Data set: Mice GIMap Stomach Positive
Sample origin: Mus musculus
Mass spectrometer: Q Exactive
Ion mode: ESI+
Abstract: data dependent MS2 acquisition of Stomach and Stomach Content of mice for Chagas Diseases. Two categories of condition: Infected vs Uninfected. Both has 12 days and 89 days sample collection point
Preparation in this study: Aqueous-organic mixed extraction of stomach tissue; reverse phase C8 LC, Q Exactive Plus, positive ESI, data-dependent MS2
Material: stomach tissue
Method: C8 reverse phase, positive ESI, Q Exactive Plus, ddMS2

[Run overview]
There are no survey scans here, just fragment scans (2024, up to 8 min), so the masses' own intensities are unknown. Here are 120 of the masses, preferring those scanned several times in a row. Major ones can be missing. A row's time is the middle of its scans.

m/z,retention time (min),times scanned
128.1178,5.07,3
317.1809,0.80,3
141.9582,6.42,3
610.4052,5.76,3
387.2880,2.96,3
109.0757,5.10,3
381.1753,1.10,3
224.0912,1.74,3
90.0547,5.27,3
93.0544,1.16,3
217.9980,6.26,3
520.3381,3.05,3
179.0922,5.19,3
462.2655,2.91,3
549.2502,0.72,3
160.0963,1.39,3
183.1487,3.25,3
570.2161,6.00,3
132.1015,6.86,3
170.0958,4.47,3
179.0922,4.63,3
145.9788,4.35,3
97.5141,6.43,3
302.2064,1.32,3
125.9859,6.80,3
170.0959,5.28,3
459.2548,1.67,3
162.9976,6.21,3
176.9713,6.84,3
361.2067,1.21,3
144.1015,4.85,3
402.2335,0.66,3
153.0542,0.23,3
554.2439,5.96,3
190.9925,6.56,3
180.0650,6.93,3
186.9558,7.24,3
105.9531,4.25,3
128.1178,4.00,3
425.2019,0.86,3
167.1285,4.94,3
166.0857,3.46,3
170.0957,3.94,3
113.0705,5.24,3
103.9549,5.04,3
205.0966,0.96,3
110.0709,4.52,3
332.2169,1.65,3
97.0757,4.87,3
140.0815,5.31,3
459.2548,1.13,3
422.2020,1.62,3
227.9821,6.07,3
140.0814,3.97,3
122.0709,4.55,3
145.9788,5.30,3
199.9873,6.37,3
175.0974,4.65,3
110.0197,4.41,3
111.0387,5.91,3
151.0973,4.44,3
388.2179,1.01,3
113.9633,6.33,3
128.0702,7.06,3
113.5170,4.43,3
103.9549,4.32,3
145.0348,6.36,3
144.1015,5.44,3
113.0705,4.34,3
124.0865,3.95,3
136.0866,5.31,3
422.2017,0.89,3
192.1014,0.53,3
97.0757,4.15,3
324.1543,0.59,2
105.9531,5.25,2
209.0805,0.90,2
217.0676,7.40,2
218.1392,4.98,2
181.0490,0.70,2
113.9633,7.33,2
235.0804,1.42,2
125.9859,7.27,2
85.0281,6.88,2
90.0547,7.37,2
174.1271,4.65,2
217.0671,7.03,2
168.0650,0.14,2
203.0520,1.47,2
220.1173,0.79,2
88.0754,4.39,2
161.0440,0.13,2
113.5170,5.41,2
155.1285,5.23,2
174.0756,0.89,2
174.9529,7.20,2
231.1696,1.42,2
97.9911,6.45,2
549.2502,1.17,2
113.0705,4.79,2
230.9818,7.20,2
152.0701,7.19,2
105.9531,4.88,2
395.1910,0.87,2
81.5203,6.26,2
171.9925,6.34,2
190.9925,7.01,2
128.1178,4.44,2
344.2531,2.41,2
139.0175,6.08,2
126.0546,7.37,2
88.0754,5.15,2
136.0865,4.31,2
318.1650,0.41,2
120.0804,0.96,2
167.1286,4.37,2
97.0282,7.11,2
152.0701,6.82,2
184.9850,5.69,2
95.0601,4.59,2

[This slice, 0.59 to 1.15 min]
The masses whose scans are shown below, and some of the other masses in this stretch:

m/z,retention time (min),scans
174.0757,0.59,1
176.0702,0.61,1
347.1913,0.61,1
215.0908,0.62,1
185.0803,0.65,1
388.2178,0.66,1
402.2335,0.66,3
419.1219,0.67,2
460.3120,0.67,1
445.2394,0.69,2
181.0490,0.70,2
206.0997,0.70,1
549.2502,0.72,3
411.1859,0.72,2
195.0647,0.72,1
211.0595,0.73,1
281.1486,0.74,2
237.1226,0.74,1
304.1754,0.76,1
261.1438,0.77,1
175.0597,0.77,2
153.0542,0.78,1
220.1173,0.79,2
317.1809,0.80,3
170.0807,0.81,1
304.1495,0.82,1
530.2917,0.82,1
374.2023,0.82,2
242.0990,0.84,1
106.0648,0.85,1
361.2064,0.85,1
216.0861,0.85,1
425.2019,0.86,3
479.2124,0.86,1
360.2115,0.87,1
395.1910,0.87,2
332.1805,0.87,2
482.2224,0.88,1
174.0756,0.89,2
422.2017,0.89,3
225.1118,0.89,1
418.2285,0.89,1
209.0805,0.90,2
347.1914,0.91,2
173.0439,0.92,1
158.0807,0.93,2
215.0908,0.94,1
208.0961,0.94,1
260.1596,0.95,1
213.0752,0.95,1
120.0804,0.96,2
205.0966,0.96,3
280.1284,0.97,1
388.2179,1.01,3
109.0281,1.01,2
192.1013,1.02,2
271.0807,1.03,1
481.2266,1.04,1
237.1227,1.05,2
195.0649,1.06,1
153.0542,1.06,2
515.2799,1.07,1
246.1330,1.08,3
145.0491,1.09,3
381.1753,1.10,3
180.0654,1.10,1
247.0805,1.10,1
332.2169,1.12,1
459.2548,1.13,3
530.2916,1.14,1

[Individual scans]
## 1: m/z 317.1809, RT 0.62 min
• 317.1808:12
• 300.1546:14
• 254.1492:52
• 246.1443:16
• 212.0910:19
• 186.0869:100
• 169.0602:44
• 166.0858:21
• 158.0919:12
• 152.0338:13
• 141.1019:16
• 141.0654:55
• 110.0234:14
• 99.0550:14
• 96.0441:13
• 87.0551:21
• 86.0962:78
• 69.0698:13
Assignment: Ion C13H25N4O5+, likely [M+H]+ of C13H24N4O5; structure open. Confidence 0.98.
Assigned peaks: 69.0698: C5H9+; 86.0962: C5H12N+; 87.0551: C3H7N2O+; 96.0441: C5H6NO+; 99.0550: C4H7N2O+; 110.0234: C5H4NO2+; 141.0654: C6H9N2O2+; 141.1019: C7H13N2O+; 152.0338: C7H6NO3+; 158.0919: C6H12N3O2+; 166.0858: C9H12NO2+; 169.0602: C7H9N2O3+; 186.0869: C7H12N3O3+; 212.0910: C10H14NO4+; 246.1443: C10H20N3O4+ (C3H5NO lost); 254.1492: C12H20N3O3+ (CH5NO2 lost); 300.1546: C13H22N3O5+ (NH3 lost); 317.1808: C13H25N4O5+ precursor
Chance of each structure for C13H24N4O5 [M+H]+: Ala-Asn-Leu, CC(C)CC(NC(=O)C(CC(N)=O)NC(=O)C(C)N)C(=O)O (14%); Ala-Asn-Ile, CCC(C)C(NC(=O)C(CC(N)=O)NC(=O)C(C)N)C(=O)O (7%); something else (79%)

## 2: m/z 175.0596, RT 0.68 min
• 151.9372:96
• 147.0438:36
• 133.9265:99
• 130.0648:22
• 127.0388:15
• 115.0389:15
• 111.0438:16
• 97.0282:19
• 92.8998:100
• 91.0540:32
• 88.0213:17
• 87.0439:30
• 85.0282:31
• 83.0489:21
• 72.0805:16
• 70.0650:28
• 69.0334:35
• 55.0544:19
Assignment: Losses from the precursor: C2H4O2 to 115.0389, CH2O2 + H2O to 111.0438. Low-mass fragments fit 127.0388 C6H7O3+, 115.0389 C5H7O3+, 111.0438 C6H7O2+, 97.0282 C5H5O2+, 87.0439 C4H7O2+, 85.0282 C4H5O2+, 83.0489 C5H7O+, 70.0650 C4H8N+, 69.0334 C4H5O+, 55.0544 C4H7+. No formula scored well. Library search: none.

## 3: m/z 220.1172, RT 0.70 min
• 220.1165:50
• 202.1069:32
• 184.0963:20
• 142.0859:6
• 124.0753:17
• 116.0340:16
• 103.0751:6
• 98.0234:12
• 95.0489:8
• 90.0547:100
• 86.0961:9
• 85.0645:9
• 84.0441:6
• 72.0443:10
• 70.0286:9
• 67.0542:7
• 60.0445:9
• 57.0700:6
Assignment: pantothenic acid, C9H17NO5, [M+H]+, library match (level 2). SMILES CC(C)(CO)C(O)C(=O)NCCC(=O)O.
Assigned peaks: 57.0700: C4H9+; 67.0542: C5H7+; 70.0286: C3H4NO+; 72.0443: C3H6NO+; 85.0645: C5H9O+; 86.0961: C5H12N+; 90.0547: C3H8NO2+; 95.0489: C6H7O+; 98.0234: C4H4NO2+; 103.0751: C5H11O2+ from *C(O)C(C)(C)CO; 116.0340: C4H6NO3+ from *C(=O)NCCC(=O)O; 124.0753: C7H10NO+; 142.0859: C7H12NO2+ (C2H6O3 lost); 184.0963: C9H14NO3+ (2 H2O lost); 202.1069: C9H16NO4+ (H2O lost); 220.1165: C9H18NO5+ precursor

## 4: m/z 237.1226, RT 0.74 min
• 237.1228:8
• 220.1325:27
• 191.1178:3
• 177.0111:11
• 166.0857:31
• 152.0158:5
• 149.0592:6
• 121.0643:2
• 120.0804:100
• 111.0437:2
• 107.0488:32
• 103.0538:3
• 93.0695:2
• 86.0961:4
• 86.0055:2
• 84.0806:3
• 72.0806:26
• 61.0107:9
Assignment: Ion C12H17N2O3+, likely [M+H]+ of C12H16N2O3; structure open. Confidence 0.93.
Assigned peaks: 72.0806: C4H10N+; 107.0488: C7H7O+; 120.0804: C8H10N+; 149.0592: C9H9O2+ (C3H8N2O lost); 166.0857: C9H12NO2+ (C3H5NO lost); 237.1228: C12H17N2O3+ precursor

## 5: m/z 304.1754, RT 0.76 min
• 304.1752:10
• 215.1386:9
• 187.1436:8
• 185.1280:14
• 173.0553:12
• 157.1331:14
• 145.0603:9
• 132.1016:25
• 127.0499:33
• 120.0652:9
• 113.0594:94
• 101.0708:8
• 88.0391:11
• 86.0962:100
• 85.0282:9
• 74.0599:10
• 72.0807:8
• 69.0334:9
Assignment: Composition C14H26NO6+; not identified further. Confidence 0.98.
Assigned peaks: 69.0334: C4H5O+; 85.0282: C4H5O2+; 113.0594: C6H9O2+; 304.1752: C14H26NO6+ precursor

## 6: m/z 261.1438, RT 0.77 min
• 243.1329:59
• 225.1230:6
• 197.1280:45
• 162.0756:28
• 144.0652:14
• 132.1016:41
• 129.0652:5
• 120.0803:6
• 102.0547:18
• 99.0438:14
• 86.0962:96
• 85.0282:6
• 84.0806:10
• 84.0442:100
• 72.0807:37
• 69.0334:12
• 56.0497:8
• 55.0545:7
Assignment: Ion C11H21N2O5+, likely [M+H]+ of C11H20N2O5; structure open. Confidence 0.95.
Assigned peaks: 55.0545: C4H7+; 56.0497: C3H6N+; 69.0334: C4H5O+; 72.0807: C4H10N+; 84.0442: C4H6NO+; 84.0806: C5H10N+; 85.0282: C4H5O2+; 86.0962: C5H12N+; 99.0438: C5H7O2+; 102.0547: C4H8NO2+; 120.0803: C8H10N+; 129.0652: C5H9N2O2+; 132.1016: C6H14NO2+; 144.0652: C6H10NO3+; 162.0756: C6H12NO4+ (C5H9NO lost); 197.1280: C10H17N2O2+ (CH2O2 + H2O lost); 225.1230: C11H17N2O3+ (2 H2O lost); 243.1329: C11H19N2O4+ (H2O lost)
Chance of each structure for C11H20N2O5 [M+H]+: glutamylisoleucine, CCC(C)C(NC(=O)C(N)CCC(=O)O)C(=O)O (43%); Glu-Leu, CC(C)CC(NC(=O)C(N)CCC(=O)O)C(=O)O (3%); gamma-Glu-Ile, CCC(C)C(NC(=O)CCC(N)C(=O)O)C(=O)O (3%); something else (51%)

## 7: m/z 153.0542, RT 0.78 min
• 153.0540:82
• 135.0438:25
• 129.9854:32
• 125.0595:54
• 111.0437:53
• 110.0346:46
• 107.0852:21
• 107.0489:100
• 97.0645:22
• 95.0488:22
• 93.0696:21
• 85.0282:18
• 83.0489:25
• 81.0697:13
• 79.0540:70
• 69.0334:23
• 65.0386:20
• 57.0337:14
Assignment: Composition C8H9O3+; not identified further. Confidence 1.00.
Assigned peaks: 57.0337: C3H5O+ (C5H4O2 lost); 65.0386: C5H5+ (C3H4O3 lost); 69.0334: C4H5O+ (C4H4O2 lost); 79.0540: C6H7+ (C2H2O3 lost); 81.0697: C6H9+ (C2O3 lost); 83.0489: C5H7O+ (C3H2O2 lost); 85.0282: C4H5O2+ (C4H4O lost); 95.0488: C6H7O+ (C2H2O2 lost); 97.0645: C6H9O+ (C2O2 lost); 107.0489: C7H7O+ (CH2O2 lost); 111.0437: C6H7O2+ (C2H2O lost); 125.0595: C7H9O2+ (CO lost); 135.0438: C8H7O2+ (H2O lost); 153.0540: C8H9O3+ precursor

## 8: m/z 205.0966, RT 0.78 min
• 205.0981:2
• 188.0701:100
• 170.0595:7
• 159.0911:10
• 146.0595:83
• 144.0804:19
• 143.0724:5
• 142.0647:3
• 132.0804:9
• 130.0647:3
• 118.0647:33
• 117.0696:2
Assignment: Neutral formula C11H12N2O2 ([M+H]+); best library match Tryptophan, SMILES [nH]1cc(CC(N)C(=O)O)c2ccccc12.
Assigned peaks: 117.0696: C9H9+ (C2H4N2O2 lost); 118.0647: C8H8N+ from *c1c[nH]c2ccccc12; 130.0647: C9H8N+ indolylmethyl (quinolinium); 132.0804: C9H10N+ from *Cc1c[nH]c2ccccc12; 142.0647: C10H8N+ (CH5NO2 lost); 144.0804: C10H10N+ (CH3NO2 lost); 146.0595: C9H8NO+ (C2H5NO lost); 159.0911: C10H11N2+ tryptophan immonium; 170.0595: C11H8NO+ (H2O + NH3 lost); 188.0701: C11H10NO2+ (NH3 lost); 205.0981: C11H13N2O2+ precursor

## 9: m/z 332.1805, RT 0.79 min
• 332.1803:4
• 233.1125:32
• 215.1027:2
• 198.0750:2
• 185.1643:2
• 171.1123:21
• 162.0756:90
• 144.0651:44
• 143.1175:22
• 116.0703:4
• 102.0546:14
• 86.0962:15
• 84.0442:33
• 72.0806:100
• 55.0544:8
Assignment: Ion C14H26N3O6+, likely [M+H]+ of C14H25N3O6; structure open. Confidence 0.98.
Assigned peaks: 55.0544: C4H7+; 72.0806: C4H10N+; 84.0442: C4H6NO+; 86.0962: C5H12N+; 102.0546: C4H8NO2+; 116.0703: C5H10NO2+; 143.1175: C7H15N2O+; 144.0651: C6H10NO3+; 162.0756: C6H12NO4+; 171.1123: C8H15N2O2+; 233.1125: C9H17N2O5+ (C5H9NO lost); 332.1803: C14H26N3O6+ precursor

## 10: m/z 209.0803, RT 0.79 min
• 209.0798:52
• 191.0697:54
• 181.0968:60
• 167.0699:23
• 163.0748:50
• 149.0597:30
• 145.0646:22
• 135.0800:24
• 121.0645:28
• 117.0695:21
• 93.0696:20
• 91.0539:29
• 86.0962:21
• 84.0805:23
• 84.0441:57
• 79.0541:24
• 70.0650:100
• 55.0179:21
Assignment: Losses from the precursor: H2O to 191.0697, CH2O2 to 163.0748, C2H4O2 to 149.0597, C2H2O3 to 135.0800. Low-mass fragments fit 167.0699 C9H11O3+, 135.0800 C9H11O+, 121.0645 C8H9O+, 117.0695 C9H9+, 93.0696 C7H9+, 91.0539 C7H7+, 84.0441 C4H6NO+, 79.0541 C6H7+, 70.0650 C4H8N+, 55.0179 C3H3O+. No formula scored well. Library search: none.

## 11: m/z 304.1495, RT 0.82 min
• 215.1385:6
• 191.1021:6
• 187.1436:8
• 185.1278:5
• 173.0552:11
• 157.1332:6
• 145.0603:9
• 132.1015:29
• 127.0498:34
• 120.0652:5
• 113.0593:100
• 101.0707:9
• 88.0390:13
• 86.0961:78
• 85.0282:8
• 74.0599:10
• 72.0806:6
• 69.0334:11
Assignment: Ion C12H22N3O6+, likely [M+H]+ of C12H21N3O6; structure open. Confidence 0.98.
Assigned peaks: 69.0334: C4H5O+; 72.0806: C4H10N+; 74.0599: C3H8NO+; 85.0282: C4H5O2+; 86.0961: C5H12N+; 88.0390: C3H6NO2+; 101.0707: C4H9N2O+; 113.0593: C6H9O2+; 120.0652: C4H10NO3+; 127.0498: C5H7N2O2+; 132.1015: C6H14NO2+; 145.0603: C5H9N2O3+; 157.1332: C8H17N2O+; 173.0552: C6H9N2O4+; 185.1278: C9H17N2O2+; 187.1436: C9H19N2O2+; 191.1021: C7H15N2O4+; 215.1385: C10H19N2O3+ (C2H3NO3 lost)
Chance of each structure for C12H21N3O6 [M+H]+: Gly-Asp-Ile, CCC(C)C(NC(=O)C(CC(=O)O)NC(=O)CN)C(=O)O (9%); Gly-Asp-Leu, CC(C)CC(NC(=O)C(CC(=O)O)NC(=O)CN)C(=O)O (5%); something else (86%)

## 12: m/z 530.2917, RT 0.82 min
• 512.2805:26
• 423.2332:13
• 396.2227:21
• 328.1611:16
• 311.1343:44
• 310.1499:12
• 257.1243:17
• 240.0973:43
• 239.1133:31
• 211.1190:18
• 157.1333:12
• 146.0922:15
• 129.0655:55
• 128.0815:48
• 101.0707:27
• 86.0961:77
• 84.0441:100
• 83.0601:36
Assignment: Ion C22H40N7O8+, likely [M+H]+ of C22H39N7O8; structure open. Confidence 0.98.
Assigned peaks: 83.0601: C4H7N2+; 84.0441: C4H6NO+; 86.0961: C5H12N+; 101.0707: C4H9N2O+; 128.0815: C5H10N3O+; 129.0655: C5H9N2O2+; 146.0922: C5H12N3O2+; 157.1333: C8H17N2O+; 211.1190: C9H15N4O2+; 239.1133: C10H15N4O3+; 240.0973: C10H14N3O4+; 257.1243: C10H17N4O4+; 310.1499: C13H20N5O4+; 311.1343: C13H19N4O5+; 328.1611: C13H22N5O5+; 396.2227: C18H30N5O5+; 423.2332: C19H31N6O5+; 512.2805: C22H38N7O7+ (H2O lost)

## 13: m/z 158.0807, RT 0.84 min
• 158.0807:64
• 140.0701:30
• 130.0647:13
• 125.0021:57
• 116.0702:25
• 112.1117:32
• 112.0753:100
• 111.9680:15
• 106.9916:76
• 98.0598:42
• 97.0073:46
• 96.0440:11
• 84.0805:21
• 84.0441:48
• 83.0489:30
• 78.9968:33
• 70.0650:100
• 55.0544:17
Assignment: Composition C7H12NO3+; not identified further. Confidence 0.94.
Assigned peaks: 55.0544: C4H7+; 70.0650: C4H8N+ (C3H4O3 lost); 83.0489: C5H7O+ (C2H5NO2 lost); 84.0441: C4H6NO+ (C3H6O2 lost); 84.0805: C5H10N+ (C2H2O3 lost); 96.0440: C5H6NO+ (C2H6O2 lost); 98.0598: C5H8NO+ (C2H4O2 lost); 112.0753: C6H10NO+ (CH2O2 lost); 116.0702: C5H10NO2+ (C2H2O lost); 140.0701: C7H10NO2+ (H2O lost); 158.0807: C7H12NO3+ precursor

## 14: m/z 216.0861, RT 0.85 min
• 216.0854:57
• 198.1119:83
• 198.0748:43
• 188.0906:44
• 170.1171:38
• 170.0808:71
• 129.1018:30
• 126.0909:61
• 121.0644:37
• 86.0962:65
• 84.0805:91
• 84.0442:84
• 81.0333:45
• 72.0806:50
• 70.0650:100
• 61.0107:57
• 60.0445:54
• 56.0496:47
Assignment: Composition C9H14NO5+; not identified further. Confidence 0.99.
Assigned peaks: 56.0496: C3H6N+; 60.0445: C2H6NO+; 70.0650: C4H8N+; 72.0806: C4H10N+; 81.0333: C5H5O+; 84.0442: C4H6NO+; 84.0805: C5H10N+; 86.0962: C5H12N+; 121.0644: C8H9O+ (CH5NO4 lost); 126.0909: C7H12NO+ (C2H2O4 lost); 170.0808: C8H12NO3+ (CH2O2 lost); 188.0906: C8H14NO4+ (CO lost); 198.0748: C9H12NO4+ (H2O lost); 216.0854: C9H14NO5+ precursor

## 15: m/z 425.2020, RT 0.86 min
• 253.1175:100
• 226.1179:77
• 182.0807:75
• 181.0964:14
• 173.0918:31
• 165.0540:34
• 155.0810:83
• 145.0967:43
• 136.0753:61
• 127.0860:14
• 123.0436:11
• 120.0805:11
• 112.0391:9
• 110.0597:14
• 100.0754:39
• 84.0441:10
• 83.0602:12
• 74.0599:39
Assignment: Ion C19H29N4O7+, likely [M+H]+ of C19H28N4O7; structure open. Confidence 1.00.
Assigned peaks: 74.0599: C3H8NO+; 83.0602: C4H7N2+; 84.0441: C4H6NO+; 100.0754: C5H10NO+; 110.0597: C6H8NO+; 112.0391: C5H6NO2+; 120.0805: C8H10N+; 123.0436: C7H7O2+; 127.0860: C6H11N2O+; 136.0753: C8H10NO+; 145.0967: C6H13N2O2+; 155.0810: C7H11N2O2+; 165.0540: C9H9O3+; 173.0918: C7H13N2O3+; 181.0964: C9H13N2O2+; 182.0807: C9H12NO3+; 226.1179: C10H16N3O3+; 253.1175: C12H17N2O4+
Chance of each structure for C19H28N4O7 [M+H]+: CC(N)C(=O)NC(C(=O)NC(C)C(=O)NC(Cc1ccc(O)cc1)C(=O)O)C(C)O (in silico) (18%); CC(NC(=O)C(C)NC(=O)C(N)C(C)O)C(=O)NC(Cc1ccc(O)cc1)C(=O)O (in silico) (3%); something else (79%)

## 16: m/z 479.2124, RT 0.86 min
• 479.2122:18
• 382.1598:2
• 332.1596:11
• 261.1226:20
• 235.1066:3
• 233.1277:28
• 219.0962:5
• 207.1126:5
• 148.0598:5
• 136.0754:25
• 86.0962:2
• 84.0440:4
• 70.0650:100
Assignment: Ion C22H31N4O8+, likely [M+H]+ of C22H30N4O8; structure open. Confidence 1.00.
Assigned peaks: 70.0650: C4H8N+; 84.0440: C4H6NO+; 136.0754: C8H10NO+; 148.0598: C5H10NO4+; 207.1126: C11H15N2O2+; 219.0962: C8H15N2O5+; 233.1277: C13H17N2O2+; 261.1226: C14H17N2O3+; 332.1596: C17H22N3O4+; 479.2122: C22H31N4O8+ precursor
Chance of each structure for C22H30N4O8 [M+H]+: CC(NC(=O)C(Cc1ccc(O)cc1)NC(=O)C1CCCN1)C(=O)NC(CCC(=O)O)C(=O)O (in silico) (21%); something else (79%)

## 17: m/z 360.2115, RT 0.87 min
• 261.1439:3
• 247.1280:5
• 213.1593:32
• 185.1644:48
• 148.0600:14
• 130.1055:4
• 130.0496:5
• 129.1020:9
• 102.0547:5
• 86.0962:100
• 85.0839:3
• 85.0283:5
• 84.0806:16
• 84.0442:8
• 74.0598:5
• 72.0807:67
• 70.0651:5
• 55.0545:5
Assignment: Ion C16H30N3O6+, likely [M+H]+ of C16H29N3O6; structure open. Confidence 0.98.
Assigned peaks: 55.0545: C4H7+; 70.0651: C4H8N+; 72.0807: C4H10N+; 74.0598: C3H8NO+; 84.0442: C4H6NO+; 84.0806: C5H10N+; 85.0283: C4H5O2+; 86.0962: C5H12N+; 102.0547: C4H8NO2+; 129.1020: C6H13N2O+; 130.0496: C5H8NO3+; 148.0600: C5H10NO4+; 185.1644: C10H21N2O+; 213.1593: C11H21N2O2+; 247.1280: C10H19N2O5+
Chance of each structure for C16H29N3O6 [M+H]+: Ile-Val-Glu, CCC(C)C(N)C(=O)NC(C(=O)NC(CCC(=O)O)C(=O)O)C(C)C (48%); Leu-Val-Glu, CC(C)CC(N)C(=O)NC(C(=O)NC(CCC(=O)O)C(=O)O)C(C)C (6%); Val-Ile-Glu, CCC(C)C(NC(=O)C(N)C(C)C)C(=O)NC(CCC(=O)O)C(=O)O (4%); something else (42%)

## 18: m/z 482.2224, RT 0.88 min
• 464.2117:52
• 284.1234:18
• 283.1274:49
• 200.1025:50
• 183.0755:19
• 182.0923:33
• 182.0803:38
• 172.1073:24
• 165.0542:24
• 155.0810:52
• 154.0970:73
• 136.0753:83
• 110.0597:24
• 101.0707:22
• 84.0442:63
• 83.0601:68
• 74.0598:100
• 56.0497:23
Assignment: Ion C21H32N5O8+, likely [M+H]+ of C21H31N5O8; structure open. Confidence 1.00. Class: Polypeptides.
Assigned peaks: 56.0497: C3H6N+; 74.0598: C3H8NO+; 83.0601: C4H7N2+; 84.0442: C4H6NO+; 101.0707: C4H9N2O+; 110.0597: C6H8NO+; 136.0753: C8H10NO+; 154.0970: C7H12N3O+; 155.0810: C7H11N2O2+; 165.0542: C9H9O3+; 172.1073: C7H14N3O2+; 182.0803: C9H12NO3+; 182.0923: C8H12N3O2+; 183.0755: C8H11N2O3+; 200.1025: C8H14N3O3+; 283.1274: C13H19N2O5+; 284.1234: C12H18N3O5+; 464.2117: C21H30N5O7+ (H2O lost)
Chance of each structure for C21H31N5O8 [M+H]+: CC(NC(=O)C(N)CCC(N)=O)C(=O)NC(C(=O)NC(Cc1ccc(O)cc1)C(=O)O)C(C)O (in silico) (23%); something else (77%)

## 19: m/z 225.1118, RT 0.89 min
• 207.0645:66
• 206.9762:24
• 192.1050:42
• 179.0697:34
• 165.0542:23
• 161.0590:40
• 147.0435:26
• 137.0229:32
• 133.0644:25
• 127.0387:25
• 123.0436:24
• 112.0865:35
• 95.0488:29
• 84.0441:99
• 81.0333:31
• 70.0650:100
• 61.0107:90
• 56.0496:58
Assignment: Losses from the precursor: C2H6O to 179.0697. Low-mass fragments fit 127.0387 C6H7O3+, 123.0436 C7H7O2+, 95.0488 C6H7O+, 81.0333 C5H5O+, 70.0650 C4H8N+, 56.0496 C3H6N+. No formula scored well. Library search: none.

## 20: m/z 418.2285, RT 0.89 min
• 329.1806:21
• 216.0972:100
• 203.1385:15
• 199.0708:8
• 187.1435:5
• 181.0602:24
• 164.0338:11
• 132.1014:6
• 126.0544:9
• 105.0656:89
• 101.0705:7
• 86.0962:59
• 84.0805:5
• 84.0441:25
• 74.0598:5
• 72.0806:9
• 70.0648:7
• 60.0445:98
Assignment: Ion C17H32N5O7+, likely [M+H]+ of C17H31N5O7; structure open. Confidence 0.99.
Assigned peaks: 60.0445: C2H6NO+; 70.0648: C4H8N+; 72.0806: C4H10N+; 74.0598: C3H8NO+; 84.0441: C4H6NO+; 84.0805: C5H10N+; 86.0962: C5H12N+; 101.0705: C4H9N2O+; 105.0656: C3H9N2O2+; 126.0544: C6H8NO2+; 132.1014: C6H14NO2+; 164.0338: C8H6NO3+; 181.0602: C8H9N2O3+; 187.1435: C9H19N2O2+; 199.0708: C8H11N2O4+; 203.1385: C9H19N2O3+; 216.0972: C8H14N3O4+; 329.1806: C14H25N4O5+ (C3H7NO2 lost)
Chance of each structure for C17H31N5O7 [M+H]+: CC(C)CC(NC(=O)C(CCC(N)=O)NC(=O)C(N)CO)C(=O)NC(C)C(=O)O (in silico) (15%); something else (85%)

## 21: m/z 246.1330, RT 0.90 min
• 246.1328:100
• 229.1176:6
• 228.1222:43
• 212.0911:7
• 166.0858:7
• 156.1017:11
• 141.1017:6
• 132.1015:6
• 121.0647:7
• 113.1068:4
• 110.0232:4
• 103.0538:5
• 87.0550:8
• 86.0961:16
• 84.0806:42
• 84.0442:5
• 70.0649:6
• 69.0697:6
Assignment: Composition C11H20NO5+; not identified further. Confidence 0.99.
Assigned peaks: 69.0697: C5H9+; 70.0649: C4H8N+; 84.0442: C4H6NO+; 84.0806: C5H10N+; 86.0961: C5H12N+; 103.0538: C8H7+; 110.0232: C5H4NO2+; 121.0647: C8H9O+; 132.1015: C6H14NO2+; 156.1017: C8H14NO2+ (C3H6O3 lost); 166.0858: C9H12NO2+; 212.0911: C10H14NO4+; 228.1222: C11H18NO4+ (H2O lost); 246.1328: C11H20NO5+ precursor

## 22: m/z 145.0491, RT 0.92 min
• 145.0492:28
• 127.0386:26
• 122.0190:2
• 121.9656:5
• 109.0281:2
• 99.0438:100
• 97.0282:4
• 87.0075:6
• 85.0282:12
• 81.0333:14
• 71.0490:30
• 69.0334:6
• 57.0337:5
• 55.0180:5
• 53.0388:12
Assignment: Composition C6H9O4+; not identified further. Confidence 1.00.
Assigned peaks: 53.0388: C4H5+ (C2H4O4 lost); 55.0180: C3H3O+ (C3H6O3 lost); 57.0337: C3H5O+ (C3H4O3 lost); 69.0334: C4H5O+ (C2H4O3 lost); 71.0490: C4H7O+ (C2H2O3 lost); 81.0333: C5H5O+ (CH2O2 + H2O lost); 85.0282: C4H5O2+ (C2H4O2 lost); 87.0075: C3H3O3+ (C3H6O lost); 99.0438: C5H7O2+ (CH2O2 lost); 127.0386: C6H7O3+ (H2O lost); 145.0492: C6H9O4+ precursor

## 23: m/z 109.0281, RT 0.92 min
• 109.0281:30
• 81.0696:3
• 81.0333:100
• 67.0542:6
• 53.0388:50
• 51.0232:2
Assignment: Composition C6H5O2+; not identified further. Confidence 1.00.
Assigned peaks: 53.0388: C4H5+ (C2O2 lost); 81.0333: C5H5O+ (CO lost); 109.0281: C6H5O2+ precursor

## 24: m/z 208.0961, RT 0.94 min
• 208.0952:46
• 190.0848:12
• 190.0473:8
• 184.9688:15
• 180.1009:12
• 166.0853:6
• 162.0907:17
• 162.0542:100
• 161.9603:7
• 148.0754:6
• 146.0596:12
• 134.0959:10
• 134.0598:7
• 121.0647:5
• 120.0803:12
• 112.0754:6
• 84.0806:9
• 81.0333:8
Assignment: Tentative composition C11H14NO3+. Confidence 0.79.
Assigned peaks: 81.0333: C5H5O+; 84.0806: C5H10N+; 112.0754: C6H10NO+ (C5H4O2 lost); 120.0803: C8H10N+ (C3H4O3 lost); 121.0647: C8H9O+ (C3H5NO2 lost); 134.0598: C8H8NO+ (C3H6O2 lost); 134.0959: C9H12N+ (C2H2O3 lost); 146.0596: C9H8NO+ (C2H6O2 lost); 148.0754: C9H10NO+ (C2H4O2 lost); 162.0542: C9H8NO2+ (C2H6O lost); 162.0907: C10H12NO+ (CH2O2 lost); 166.0853: C9H12NO2+ (C2H2O lost); 180.1009: C10H14NO2+ (CO lost); 190.0848: C11H12NO2+ (H2O lost); 208.0952: C11H14NO3+ precursor

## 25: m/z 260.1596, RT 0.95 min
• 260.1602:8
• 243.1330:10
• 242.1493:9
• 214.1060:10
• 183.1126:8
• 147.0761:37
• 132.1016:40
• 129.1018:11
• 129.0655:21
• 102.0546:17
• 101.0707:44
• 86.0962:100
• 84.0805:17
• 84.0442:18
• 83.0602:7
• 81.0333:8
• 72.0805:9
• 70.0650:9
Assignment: Composition C11H22N3O4+; not identified further. Confidence 1.00.
Assigned peaks: 70.0650: C4H8N+; 72.0805: C4H10N+; 81.0333: C5H5O+; 83.0602: C4H7N2+; 84.0442: C4H6NO+; 84.0805: C5H10N+; 86.0962: C5H12N+; 101.0707: C4H9N2O+; 102.0546: C4H8NO2+; 129.0655: C5H9N2O2+; 129.1018: C6H13N2O+; 132.1016: C6H14NO2+; 147.0761: C5H11N2O3+; 183.1126: C9H15N2O2+ (C2H7NO2 lost); 214.1060: C10H16NO4+ (CH6N2 lost); 242.1493: C11H20N3O3+ (H2O lost); 243.1330: C11H19N2O4+ (NH3 lost); 260.1602: C11H22N3O4+ precursor

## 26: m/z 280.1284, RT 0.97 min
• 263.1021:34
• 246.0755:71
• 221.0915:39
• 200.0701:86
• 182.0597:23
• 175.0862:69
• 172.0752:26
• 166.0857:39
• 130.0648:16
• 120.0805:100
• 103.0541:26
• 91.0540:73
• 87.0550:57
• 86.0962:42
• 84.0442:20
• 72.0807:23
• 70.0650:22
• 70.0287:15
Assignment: C13H17N3O4, [M+H]+: asparaginyl-phenylalanine or an isomer (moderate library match). NC(=O)CC(N)C(=O)NC(Cc1ccccc1)C(=O)O.
Assigned peaks: 70.0287: C3H4NO+; 70.0650: C4H8N+; 72.0807: C4H10N+; 86.0962: C5H12N+; 87.0550: C3H7N2O+; 91.0540: C7H7+; 103.0541: C8H7+; 120.0805: C8H10N+; 130.0648: C9H8N+; 166.0857: C9H12NO2+; 172.0752: C11H10NO+; 175.0862: C10H11N2O+; 182.0597: C12H8NO+; 200.0701: C12H10NO2+; 221.0915: C11H13N2O3+ (C2H5NO lost); 263.1021: C13H15N2O4+ (NH3 lost)

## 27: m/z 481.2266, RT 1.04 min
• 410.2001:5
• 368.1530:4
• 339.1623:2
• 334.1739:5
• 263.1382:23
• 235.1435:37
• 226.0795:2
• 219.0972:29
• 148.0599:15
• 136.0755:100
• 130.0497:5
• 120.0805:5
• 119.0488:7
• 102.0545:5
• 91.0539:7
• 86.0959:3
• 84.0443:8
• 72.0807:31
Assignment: Ion C22H33N4O8+, likely [M+H]+ of C22H32N4O8; structure open. Confidence 0.97.
Assigned peaks: 72.0807: C4H10N+; 84.0443: C4H6NO+; 91.0539: C7H7+; 102.0545: C4H8NO2+; 119.0488: C8H7O+; 120.0805: C8H10N+; 130.0497: C5H8NO3+; 136.0755: C8H10NO+; 148.0599: C5H10NO4+; 219.0972: C8H15N2O5+; 235.1435: C13H19N2O2+; 263.1382: C14H19N2O3+
Chance of each structure for C22H32N4O8 [M+H]+: CC(NC(=O)C(Cc1ccc(O)cc1)NC(=O)C(N)C(C)C)C(=O)NC(CCC(=O)O)C(=O)O (in silico) (20%); something else (80%)

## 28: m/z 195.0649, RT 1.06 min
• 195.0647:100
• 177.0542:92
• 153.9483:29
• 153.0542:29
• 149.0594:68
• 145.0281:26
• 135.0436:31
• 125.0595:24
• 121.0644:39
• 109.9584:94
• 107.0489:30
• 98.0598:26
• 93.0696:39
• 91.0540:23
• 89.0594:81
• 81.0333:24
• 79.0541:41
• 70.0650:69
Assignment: Losses from the precursor: H2O to 177.0542, CH2O2 to 149.0594, C2H4O2 to 135.0436, C2H2O3 to 121.0644. Low-mass fragments fit 153.0542 C8H9O3+, 125.0595 C7H9O2+, 121.0644 C8H9O+, 107.0489 C7H7O+, 93.0696 C7H9+, 91.0540 C7H7+, 89.0594 C4H9O2+, 81.0333 C5H5O+, 79.0541 C6H7+. No formula scored well. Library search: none.

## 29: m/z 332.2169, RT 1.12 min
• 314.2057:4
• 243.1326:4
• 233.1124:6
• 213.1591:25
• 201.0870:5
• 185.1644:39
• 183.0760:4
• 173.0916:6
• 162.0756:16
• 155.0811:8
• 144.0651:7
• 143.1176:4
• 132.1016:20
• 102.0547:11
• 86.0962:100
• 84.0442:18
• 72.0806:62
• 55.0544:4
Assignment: Ion C15H30N3O5+, likely [M+H]+ of C15H29N3O5; structure open. Confidence 0.96.
Assigned peaks: 72.0806: C4H10N+; 84.0442: C4H6NO+; 86.0962: C5H12N+; 102.0547: C4H8NO2+; 132.1016: C6H14NO2+; 143.1176: C7H15N2O+; 144.0651: C6H10NO3+; 155.0811: C7H11N2O2+; 162.0756: C6H12NO4+; 173.0916: C7H13N2O3+; 185.1644: C10H21N2O+; 201.0870: C8H13N2O4+; 213.1591: C11H21N2O2+; 233.1124: C9H17N2O5+ (C6H13N lost)
Chance of each structure for C15H29N3O5 [M+H]+: Leu-Val-Thr, CC(C)CC(N)C(=O)NC(C(=O)NC(C(=O)O)C(C)O)C(C)C (9%); Ile-Val-Thr, CCC(C)C(N)C(=O)NC(C(=O)NC(C(=O)O)C(C)O)C(C)C (3%); something else (88%)

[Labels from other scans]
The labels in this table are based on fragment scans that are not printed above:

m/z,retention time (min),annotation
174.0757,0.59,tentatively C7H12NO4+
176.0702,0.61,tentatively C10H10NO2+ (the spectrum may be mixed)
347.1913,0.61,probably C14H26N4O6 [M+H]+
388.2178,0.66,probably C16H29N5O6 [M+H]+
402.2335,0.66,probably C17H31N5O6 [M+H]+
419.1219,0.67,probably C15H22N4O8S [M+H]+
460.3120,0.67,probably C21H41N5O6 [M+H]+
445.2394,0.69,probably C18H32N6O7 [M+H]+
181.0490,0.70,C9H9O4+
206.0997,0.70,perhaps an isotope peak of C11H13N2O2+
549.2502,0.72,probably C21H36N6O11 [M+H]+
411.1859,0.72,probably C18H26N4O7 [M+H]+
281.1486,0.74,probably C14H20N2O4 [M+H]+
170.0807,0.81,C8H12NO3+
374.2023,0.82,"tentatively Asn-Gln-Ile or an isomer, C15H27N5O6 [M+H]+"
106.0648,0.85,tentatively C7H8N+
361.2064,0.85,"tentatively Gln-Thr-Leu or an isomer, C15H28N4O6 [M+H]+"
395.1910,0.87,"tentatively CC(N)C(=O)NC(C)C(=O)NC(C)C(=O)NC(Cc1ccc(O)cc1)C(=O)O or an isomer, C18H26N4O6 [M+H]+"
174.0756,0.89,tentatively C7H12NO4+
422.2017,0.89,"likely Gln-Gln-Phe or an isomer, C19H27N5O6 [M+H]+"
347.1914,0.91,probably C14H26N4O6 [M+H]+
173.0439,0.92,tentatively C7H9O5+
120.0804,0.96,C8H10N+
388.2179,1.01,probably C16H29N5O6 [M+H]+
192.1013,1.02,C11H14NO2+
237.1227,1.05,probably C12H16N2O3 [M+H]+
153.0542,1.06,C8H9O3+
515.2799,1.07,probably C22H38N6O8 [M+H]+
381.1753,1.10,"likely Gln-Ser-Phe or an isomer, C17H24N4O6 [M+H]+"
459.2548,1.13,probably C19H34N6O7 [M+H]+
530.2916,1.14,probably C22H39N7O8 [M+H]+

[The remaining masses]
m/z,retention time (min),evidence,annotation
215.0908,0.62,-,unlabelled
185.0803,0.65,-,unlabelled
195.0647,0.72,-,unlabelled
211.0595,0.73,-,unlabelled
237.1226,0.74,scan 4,probably C12H16N2O3 [M+H]+
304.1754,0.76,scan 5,C14H26NO6+
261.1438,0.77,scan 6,probably C11H20N2O5 [M+H]+
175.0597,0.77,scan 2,unlabelled
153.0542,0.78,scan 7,C8H9O3+
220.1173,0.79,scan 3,"putatively pantothenic acid, C9H17NO5 [M+H]+"
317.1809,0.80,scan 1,probably C13H24N4O5 [M+H]+
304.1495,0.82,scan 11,probably C12H21N3O6 [M+H]+
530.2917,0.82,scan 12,probably C22H39N7O8 [M+H]+
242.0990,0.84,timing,probably [M+Na]+ of the molecule that gives 220.1173 (putatively pantothenic acid)
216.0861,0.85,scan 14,C9H14NO5+
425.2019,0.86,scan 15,probably C19H28N4O7 [M+H]+
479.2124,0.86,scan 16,probably C22H30N4O8 [M+H]+
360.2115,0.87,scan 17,probably C16H29N3O6 [M+H]+
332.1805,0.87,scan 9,probably C14H25N3O6 [M+H]+
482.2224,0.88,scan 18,probably C21H31N5O8 [M+H]+
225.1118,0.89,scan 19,unlabelled
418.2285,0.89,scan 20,probably C17H31N5O7 [M+H]+
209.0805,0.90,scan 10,unlabelled
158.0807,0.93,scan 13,C7H12NO3+
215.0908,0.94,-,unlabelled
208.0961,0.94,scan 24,tentatively C11H14NO3+
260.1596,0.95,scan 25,C11H22N3O4+
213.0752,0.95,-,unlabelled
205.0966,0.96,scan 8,"putatively Tryptophan, C11H12N2O2 [M+H]+"
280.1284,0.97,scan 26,"tentatively asparaginyl-phenylalanine or an isomer, C13H17N3O4 [M+H]+"
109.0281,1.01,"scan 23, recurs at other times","C6H5O2+ (perhaps background, or a peak's tail)"
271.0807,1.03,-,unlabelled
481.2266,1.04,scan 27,probably C22H32N4O8 [M+H]+
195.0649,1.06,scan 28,unlabelled
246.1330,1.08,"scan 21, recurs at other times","C11H20NO5+ (perhaps background, or a peak's tail)"
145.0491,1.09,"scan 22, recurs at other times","C6H9O4+ (perhaps background, or a peak's tail)"
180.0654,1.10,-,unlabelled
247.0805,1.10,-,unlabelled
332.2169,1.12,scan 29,probably C15H29N3O5 [M+H]+

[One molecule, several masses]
- At 0.79 min, 2 masses probably come from one molecule, putatively pantothenic acid (C9H17NO5): 220.1173 [M+H]+ and 242.0990 [M+Na]+.